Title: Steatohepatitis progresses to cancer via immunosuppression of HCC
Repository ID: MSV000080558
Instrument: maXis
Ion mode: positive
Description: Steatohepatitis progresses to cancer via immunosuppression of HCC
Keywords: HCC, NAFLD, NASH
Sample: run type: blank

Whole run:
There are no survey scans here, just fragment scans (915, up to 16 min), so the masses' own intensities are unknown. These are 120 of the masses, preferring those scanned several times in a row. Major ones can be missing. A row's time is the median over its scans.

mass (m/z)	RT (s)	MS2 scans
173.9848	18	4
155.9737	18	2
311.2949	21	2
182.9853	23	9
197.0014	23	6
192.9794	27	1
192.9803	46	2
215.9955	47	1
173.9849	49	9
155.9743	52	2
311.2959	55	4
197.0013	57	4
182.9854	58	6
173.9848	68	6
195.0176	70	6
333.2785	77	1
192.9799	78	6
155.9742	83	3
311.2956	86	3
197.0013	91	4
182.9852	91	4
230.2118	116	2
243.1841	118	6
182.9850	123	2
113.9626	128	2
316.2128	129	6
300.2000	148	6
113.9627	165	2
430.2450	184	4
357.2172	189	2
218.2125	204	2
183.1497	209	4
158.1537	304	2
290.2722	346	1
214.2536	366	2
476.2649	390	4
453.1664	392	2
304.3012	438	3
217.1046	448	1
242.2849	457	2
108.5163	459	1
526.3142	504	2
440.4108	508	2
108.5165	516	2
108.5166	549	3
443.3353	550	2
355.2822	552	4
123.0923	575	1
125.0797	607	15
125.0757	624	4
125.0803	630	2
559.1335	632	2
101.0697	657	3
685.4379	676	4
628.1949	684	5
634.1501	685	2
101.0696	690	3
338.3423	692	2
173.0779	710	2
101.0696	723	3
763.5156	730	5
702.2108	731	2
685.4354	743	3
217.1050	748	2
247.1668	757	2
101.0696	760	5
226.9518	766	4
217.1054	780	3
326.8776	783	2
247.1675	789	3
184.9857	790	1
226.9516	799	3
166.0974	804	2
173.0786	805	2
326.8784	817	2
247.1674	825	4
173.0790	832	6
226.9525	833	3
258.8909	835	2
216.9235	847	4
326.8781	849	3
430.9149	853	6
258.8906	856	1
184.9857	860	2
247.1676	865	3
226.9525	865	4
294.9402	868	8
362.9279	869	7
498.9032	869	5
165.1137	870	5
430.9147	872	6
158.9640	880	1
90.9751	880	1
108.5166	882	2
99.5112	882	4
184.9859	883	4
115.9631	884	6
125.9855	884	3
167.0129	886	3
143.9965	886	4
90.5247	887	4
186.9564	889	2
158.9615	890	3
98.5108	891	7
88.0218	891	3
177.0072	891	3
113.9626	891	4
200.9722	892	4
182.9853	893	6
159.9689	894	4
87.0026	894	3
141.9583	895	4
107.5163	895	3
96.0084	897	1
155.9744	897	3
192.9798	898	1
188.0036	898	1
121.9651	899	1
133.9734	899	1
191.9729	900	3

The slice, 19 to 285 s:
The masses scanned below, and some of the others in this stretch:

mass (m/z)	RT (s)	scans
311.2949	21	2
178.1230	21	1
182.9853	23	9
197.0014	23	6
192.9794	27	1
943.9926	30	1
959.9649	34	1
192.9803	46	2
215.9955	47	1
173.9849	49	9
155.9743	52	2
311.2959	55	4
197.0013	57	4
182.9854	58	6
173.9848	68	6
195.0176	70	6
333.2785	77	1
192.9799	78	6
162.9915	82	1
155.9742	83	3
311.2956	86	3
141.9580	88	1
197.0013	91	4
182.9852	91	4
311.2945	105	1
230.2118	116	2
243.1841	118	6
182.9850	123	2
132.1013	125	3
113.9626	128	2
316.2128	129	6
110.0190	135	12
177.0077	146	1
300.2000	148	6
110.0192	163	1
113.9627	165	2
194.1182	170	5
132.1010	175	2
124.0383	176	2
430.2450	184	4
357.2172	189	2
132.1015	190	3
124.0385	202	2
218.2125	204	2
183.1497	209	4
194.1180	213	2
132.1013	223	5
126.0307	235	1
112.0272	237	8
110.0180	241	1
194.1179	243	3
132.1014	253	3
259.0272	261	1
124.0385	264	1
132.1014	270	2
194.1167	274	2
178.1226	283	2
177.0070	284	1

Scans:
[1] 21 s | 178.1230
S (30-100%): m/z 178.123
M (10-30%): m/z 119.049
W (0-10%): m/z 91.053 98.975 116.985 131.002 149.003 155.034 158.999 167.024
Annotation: Best ion formula, uncertain: C11H16NO+.
Peak formulas, by exact mass: 91.053 = C7H7+ (loss of C4H9NO); 119.049 = C8H7O+ (loss of C3H9N); 178.123 = C11H16NO+ precursor

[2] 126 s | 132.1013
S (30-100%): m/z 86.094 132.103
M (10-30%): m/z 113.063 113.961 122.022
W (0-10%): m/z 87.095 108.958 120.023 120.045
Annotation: The ion is C6H14NO2+. This scan alone may not settle the call.

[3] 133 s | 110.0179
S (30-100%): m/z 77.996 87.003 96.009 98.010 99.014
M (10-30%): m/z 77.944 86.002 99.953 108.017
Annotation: Likely magnesium adduct ion: MgC2H7O2Na+.

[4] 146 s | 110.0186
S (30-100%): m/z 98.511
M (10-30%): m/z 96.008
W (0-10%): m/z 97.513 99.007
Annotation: Likely inorganic or metal-containing ion. This scan alone may not settle the call.

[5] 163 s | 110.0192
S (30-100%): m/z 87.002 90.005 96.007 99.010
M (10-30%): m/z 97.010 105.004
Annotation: Likely inorganic or metal-containing ion. This scan alone may not settle the call.

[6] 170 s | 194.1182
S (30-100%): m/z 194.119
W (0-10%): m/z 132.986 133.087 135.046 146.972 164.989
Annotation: Best ion formula, uncertain: C11H16NO2+. This scan alone may not settle the call.

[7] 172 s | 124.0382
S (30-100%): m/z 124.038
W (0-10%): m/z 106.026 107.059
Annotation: Best ion formula, uncertain: C6H6NO2+. This scan alone may not settle the call.

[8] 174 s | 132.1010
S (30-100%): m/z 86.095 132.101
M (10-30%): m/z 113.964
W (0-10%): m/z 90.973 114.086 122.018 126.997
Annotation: Ion C6H14NO2+, likely [M+H]+ of C6H13NO2; structure open. Class: Carboxylic acids and derivatives.
Peak formulas, by exact mass: 86.095 = C5H12N+ (loss of CH2O2); 132.101 = C6H14NO2+ precursor
Possible structures for C6H13NO2 [M+H]+ (probability): 16% Isoleucine, CCC(C)C(N)C(=O)O; 5% Leucine, CC(C)CC(N)C(=O)O; 79% none of these

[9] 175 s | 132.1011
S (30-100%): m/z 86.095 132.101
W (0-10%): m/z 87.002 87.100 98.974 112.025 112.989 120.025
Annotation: Ion C6H14NO2+, likely [M+H]+ of C6H13NO2; structure open. This scan alone may not settle the call.
Peak formulas, by exact mass: 86.095 = C5H12N+ (loss of CH2O2); 132.101 = C6H14NO2+ precursor
Possible structures for C6H13NO2 [M+H]+ (probability): 41% Leucine, CC(C)CC(N)C(=O)O; 8% Isoleucine, CCC(C)C(N)C(=O)O; 51% none of these

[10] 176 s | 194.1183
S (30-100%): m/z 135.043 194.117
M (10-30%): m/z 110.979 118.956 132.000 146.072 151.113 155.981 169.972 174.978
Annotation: Best ion formula, uncertain: C11H16NO2+. This scan alone may not settle the call.

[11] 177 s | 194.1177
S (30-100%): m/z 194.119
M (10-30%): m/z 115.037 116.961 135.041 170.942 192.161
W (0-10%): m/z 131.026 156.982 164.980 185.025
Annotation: Best ion formula, uncertain: C11H16NO2+. This scan alone may not settle the call.

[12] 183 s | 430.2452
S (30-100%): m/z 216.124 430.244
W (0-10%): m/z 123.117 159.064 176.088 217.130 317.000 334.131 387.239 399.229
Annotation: [M+H]+ of C21H35NO8, probably COC(=O)CCC(=O)OCCN1C(C)(C)CC(OC(=O)CCC(=O)OC)CC1(C)C.
Peak formulas, by exact mass: 123.117 = C9H15+; 159.064 = C7H11O4+ from *CCOC(=O)CCC(=O)OC; 216.124 = C10H18NO4+; 430.244 = C21H36NO8+ precursor
Possible structures for C21H35NO8 [M+H]+ (probability): 74% COC(=O)CCC(=O)OCCN1C(C)(C)CC(OC(=O)CCC(=O)OC)CC1(C)C; 26% none of these

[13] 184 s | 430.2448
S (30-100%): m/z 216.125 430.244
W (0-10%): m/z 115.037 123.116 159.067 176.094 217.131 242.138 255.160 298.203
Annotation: [M+H]+ of C21H35NO8, probably COC(=O)CCC(=O)OCCN1C(C)(C)CC(OC(=O)CCC(=O)OC)CC1(C)C.
Peak formulas, by exact mass: 123.116 = C9H15+; 216.125 = C10H18NO4+; 242.138 = C12H20NO4+; 255.160 = C14H23O4+; 430.244 = C21H36NO8+ precursor
Possible structures for C21H35NO8 [M+H]+ (probability): 75% COC(=O)CCC(=O)OCCN1C(C)(C)CC(OC(=O)CCC(=O)OC)CC1(C)C; 25% none of these

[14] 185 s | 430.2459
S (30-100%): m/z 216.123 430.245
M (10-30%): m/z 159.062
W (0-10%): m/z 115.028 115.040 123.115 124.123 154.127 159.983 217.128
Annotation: [M+H]+ of C21H35NO8, probably COC(=O)CCC(=O)OCCN1C(C)(C)CC(OC(=O)CCC(=O)OC)CC1(C)C. This scan alone may not settle the call.
Peak formulas, by exact mass: 115.040 = C5H7O3+ from *C(=O)CCC(=O)OC; 216.123 = C10H18NO4+; 430.245 = C21H36NO8+ precursor
Possible structures for C21H35NO8 [M+H]+ (probability): 73% COC(=O)CCC(=O)OCCN1C(C)(C)CC(OC(=O)CCC(=O)OC)CC1(C)C; 27% none of these

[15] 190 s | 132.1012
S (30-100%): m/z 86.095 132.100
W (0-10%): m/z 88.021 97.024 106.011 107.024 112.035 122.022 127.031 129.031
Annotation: Neutral losses: CH2O2 to 86.095. Candidate ion formulas, none certain: C6H14NO2+ 0.21. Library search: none.

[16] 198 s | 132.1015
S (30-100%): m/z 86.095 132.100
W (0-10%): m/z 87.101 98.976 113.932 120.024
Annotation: [M+H]+ of C6H13NO2; a weak lead is Leucine, CC(C)CC(N)C(=O)O or something close to it. Class: Carboxylic acids and derivatives. This scan alone may not settle the call.
Peak formulas, by exact mass: 86.095 = C5H12N+ (loss of CH2O2); 132.100 = C6H14NO2+ precursor

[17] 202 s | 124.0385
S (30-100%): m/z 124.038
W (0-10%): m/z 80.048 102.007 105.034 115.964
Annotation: The ion is C6H6NO2+. This scan alone may not settle the call.

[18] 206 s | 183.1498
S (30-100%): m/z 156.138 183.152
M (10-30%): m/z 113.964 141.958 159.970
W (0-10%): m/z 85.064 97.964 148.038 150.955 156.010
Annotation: Ion C10H19N2O+, likely [M+H]+ of C10H18N2O; structure open.
Peak formulas, by exact mass: 85.064 = C5H9O+ (loss of C5H10N2); 156.138 = C9H18NO+ (loss of HCN)

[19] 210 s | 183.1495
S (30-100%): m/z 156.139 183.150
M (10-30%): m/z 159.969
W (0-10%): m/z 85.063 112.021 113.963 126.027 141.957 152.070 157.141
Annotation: Ion C10H19N2O+, likely [M+H]+ of C10H18N2O; structure open. This scan alone may not settle the call.
Peak formulas, by exact mass: 156.139 = C9H18NO+ (loss of HCN); 183.150 = C10H19N2O+ precursor

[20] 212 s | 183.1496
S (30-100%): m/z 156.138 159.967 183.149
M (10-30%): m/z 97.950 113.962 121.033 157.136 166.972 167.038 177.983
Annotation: The ion is C10H19N2O+. This scan alone may not settle the call.

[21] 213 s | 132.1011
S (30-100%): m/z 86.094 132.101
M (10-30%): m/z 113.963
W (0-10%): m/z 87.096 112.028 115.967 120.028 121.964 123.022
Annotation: The ion is C6H14NO2+. This scan alone may not settle the call.

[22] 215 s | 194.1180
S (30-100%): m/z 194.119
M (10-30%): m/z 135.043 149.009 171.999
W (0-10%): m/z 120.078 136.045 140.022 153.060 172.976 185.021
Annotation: Best ion formula, uncertain: C11H16NO2+. This scan alone may not settle the call.

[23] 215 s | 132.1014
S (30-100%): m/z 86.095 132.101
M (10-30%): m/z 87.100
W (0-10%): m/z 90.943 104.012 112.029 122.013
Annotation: Ion C6H14NO2+, likely [M+H]+ of C6H13NO2; structure open. This scan alone may not settle the call.
Peak formulas, by exact mass: 86.095 = C5H12N+ (loss of CH2O2); 132.101 = C6H14NO2+ precursor
Possible structures for C6H13NO2 [M+H]+ (probability): 41% Leucine, CC(C)CC(N)C(=O)O; 8% Isoleucine, CCC(C)C(N)C(=O)O; 51% none of these

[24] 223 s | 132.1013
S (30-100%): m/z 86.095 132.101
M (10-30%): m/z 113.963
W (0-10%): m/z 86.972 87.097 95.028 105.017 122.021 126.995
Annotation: Ion C6H14NO2+, likely [M+H]+ of C6H13NO2; structure open. Class: Carboxylic acids and derivatives. This scan alone may not settle the call.
Peak formulas, by exact mass: 86.095 = C5H12N+ (loss of CH2O2); 132.101 = C6H14NO2+ precursor
Possible structures for C6H13NO2 [M+H]+ (probability): 21% Leucine, CC(C)CC(N)C(=O)O; 3% Isoleucine, CCC(C)C(N)C(=O)O; 76% none of these

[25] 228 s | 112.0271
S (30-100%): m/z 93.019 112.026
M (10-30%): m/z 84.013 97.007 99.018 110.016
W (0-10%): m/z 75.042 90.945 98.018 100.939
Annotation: No confident formula. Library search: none.

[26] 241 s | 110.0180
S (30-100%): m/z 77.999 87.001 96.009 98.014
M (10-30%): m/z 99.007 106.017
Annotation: Likely inorganic or metal-containing ion. This scan alone may not settle the call.

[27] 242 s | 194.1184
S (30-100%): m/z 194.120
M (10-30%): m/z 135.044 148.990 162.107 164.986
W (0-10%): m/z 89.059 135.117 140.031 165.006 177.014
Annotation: Neutral losses: C3H9N to 135.044. No confident formula. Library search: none.

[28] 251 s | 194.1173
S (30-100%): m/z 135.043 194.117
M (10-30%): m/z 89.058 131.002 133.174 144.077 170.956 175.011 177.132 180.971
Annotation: Best ion formula, uncertain: C11H16NO2+.

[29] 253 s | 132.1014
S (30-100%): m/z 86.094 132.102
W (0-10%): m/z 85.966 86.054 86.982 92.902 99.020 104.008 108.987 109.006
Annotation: Best ion formula, uncertain: C6H14NO2+.

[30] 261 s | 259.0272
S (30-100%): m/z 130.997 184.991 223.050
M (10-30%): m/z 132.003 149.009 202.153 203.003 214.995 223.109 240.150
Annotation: Neutral losses: HCl to 223.050. No confident formula. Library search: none.

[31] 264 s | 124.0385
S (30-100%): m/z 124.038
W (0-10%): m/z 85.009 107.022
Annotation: Best ion formula, uncertain: C6H6NO2+. This scan alone may not settle the call.

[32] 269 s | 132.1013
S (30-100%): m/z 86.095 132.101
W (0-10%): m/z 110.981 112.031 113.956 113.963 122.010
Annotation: [M+H]+ of C6H13NO2; a weak lead is Leucine, CC(C)CC(N)C(=O)O or something close to it. Class: Carboxylic acids and derivatives.
Peak formulas, by exact mass: 86.095 = C5H12N+ (loss of CH2O2); 132.101 = C6H14NO2+ precursor

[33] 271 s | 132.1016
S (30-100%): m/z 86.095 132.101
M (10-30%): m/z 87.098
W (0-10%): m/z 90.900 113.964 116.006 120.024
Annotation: Ion C6H14NO2+, likely [M+H]+ of C6H13NO2; structure open. Class: Carboxylic acids and derivatives. This scan alone may not settle the call.
Peak formulas, by exact mass: 86.095 = C5H12N+ (loss of CH2O2); 132.101 = C6H14NO2+ precursor
Possible structures for C6H13NO2 [M+H]+ (probability): 23% Leucine, CC(C)CC(N)C(=O)O; 77% none of these

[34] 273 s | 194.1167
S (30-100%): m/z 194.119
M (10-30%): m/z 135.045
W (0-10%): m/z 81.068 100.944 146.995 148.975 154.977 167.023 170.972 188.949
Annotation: The ion is C11H16NO2+. This scan alone may not settle the call.

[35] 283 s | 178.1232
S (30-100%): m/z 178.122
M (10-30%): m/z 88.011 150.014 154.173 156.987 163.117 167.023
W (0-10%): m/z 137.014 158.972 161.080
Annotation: Best ion formula, uncertain: C11H16NO+. This scan alone may not settle the call.

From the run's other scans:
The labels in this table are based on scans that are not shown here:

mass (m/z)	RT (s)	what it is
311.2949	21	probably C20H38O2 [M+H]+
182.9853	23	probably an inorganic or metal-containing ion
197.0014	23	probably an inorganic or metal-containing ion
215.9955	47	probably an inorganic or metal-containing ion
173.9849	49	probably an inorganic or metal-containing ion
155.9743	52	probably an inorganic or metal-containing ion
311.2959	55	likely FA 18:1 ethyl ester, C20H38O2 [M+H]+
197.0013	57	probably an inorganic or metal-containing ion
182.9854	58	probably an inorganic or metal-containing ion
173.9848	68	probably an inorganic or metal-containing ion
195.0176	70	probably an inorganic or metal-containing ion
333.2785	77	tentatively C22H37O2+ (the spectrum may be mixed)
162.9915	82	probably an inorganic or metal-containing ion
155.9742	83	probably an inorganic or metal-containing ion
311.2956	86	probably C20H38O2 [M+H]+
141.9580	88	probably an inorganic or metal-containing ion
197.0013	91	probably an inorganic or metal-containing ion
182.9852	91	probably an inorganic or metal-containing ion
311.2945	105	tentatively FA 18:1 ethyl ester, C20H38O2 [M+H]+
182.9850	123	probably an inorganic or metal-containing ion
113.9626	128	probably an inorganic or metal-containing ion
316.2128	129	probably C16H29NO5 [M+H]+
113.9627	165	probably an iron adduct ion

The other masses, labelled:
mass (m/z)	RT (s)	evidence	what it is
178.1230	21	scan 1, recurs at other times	tentatively C11H16NO+ (perhaps background, or a peak's tail)
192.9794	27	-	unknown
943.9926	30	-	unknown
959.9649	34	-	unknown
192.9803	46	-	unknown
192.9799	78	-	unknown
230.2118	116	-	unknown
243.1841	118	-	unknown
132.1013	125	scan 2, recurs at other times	probably C6H14NO2+ (perhaps background, or a peak's tail)
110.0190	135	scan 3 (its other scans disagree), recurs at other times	probably a magnesium adduct ion (perhaps background, or a peak's tail)
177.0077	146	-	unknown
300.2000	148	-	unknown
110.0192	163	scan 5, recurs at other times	probably an inorganic or metal-containing ion (perhaps background, or a peak's tail)
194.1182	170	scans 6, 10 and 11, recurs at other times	tentatively C11H16NO2+ (perhaps background, or a peak's tail)
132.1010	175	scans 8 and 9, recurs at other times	probably C6H13NO2 [M+H]+ (perhaps background, or a peak's tail)
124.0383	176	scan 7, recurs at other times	tentatively C6H6NO2+ (perhaps background, or a peak's tail)
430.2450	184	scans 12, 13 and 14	likely COC(=O)CCC(=O)OCCN1C(C)(C)CC(OC(=O)CCC(=O)OC)CC1(C)C, C21H35NO8 [M+H]+, usually a lab contaminant
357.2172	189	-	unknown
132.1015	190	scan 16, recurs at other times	tentatively Leucine or an isomer, C6H13NO2 [M+H]+ (perhaps background, or a peak's tail)
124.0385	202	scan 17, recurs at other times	probably C6H6NO2+ (perhaps background, or a peak's tail)
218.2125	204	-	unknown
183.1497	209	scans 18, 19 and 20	probably C10H18N2O [M+H]+
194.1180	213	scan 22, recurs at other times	tentatively C11H16NO2+ (perhaps background, or a peak's tail)
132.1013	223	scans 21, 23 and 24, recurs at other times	probably C6H13NO2 [M+H]+ (perhaps background, or a peak's tail)
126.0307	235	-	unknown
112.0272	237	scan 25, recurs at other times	unknown (perhaps background, or a peak's tail)
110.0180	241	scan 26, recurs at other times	probably an inorganic or metal-containing ion (perhaps background, or a peak's tail)
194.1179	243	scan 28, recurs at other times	tentatively C11H16NO2+ (perhaps background, or a peak's tail)
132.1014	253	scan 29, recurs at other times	tentatively C6H14NO2+ (perhaps background, or a peak's tail)
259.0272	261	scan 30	unknown
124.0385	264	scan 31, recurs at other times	tentatively C6H6NO2+ (perhaps background, or a peak's tail)
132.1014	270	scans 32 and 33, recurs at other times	tentatively Leucine or an isomer, C6H13NO2 [M+H]+ (perhaps background, or a peak's tail)
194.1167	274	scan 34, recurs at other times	probably C11H16NO2+ (perhaps background, or a peak's tail)
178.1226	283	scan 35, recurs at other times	tentatively C11H16NO+ (perhaps background, or a peak's tail)
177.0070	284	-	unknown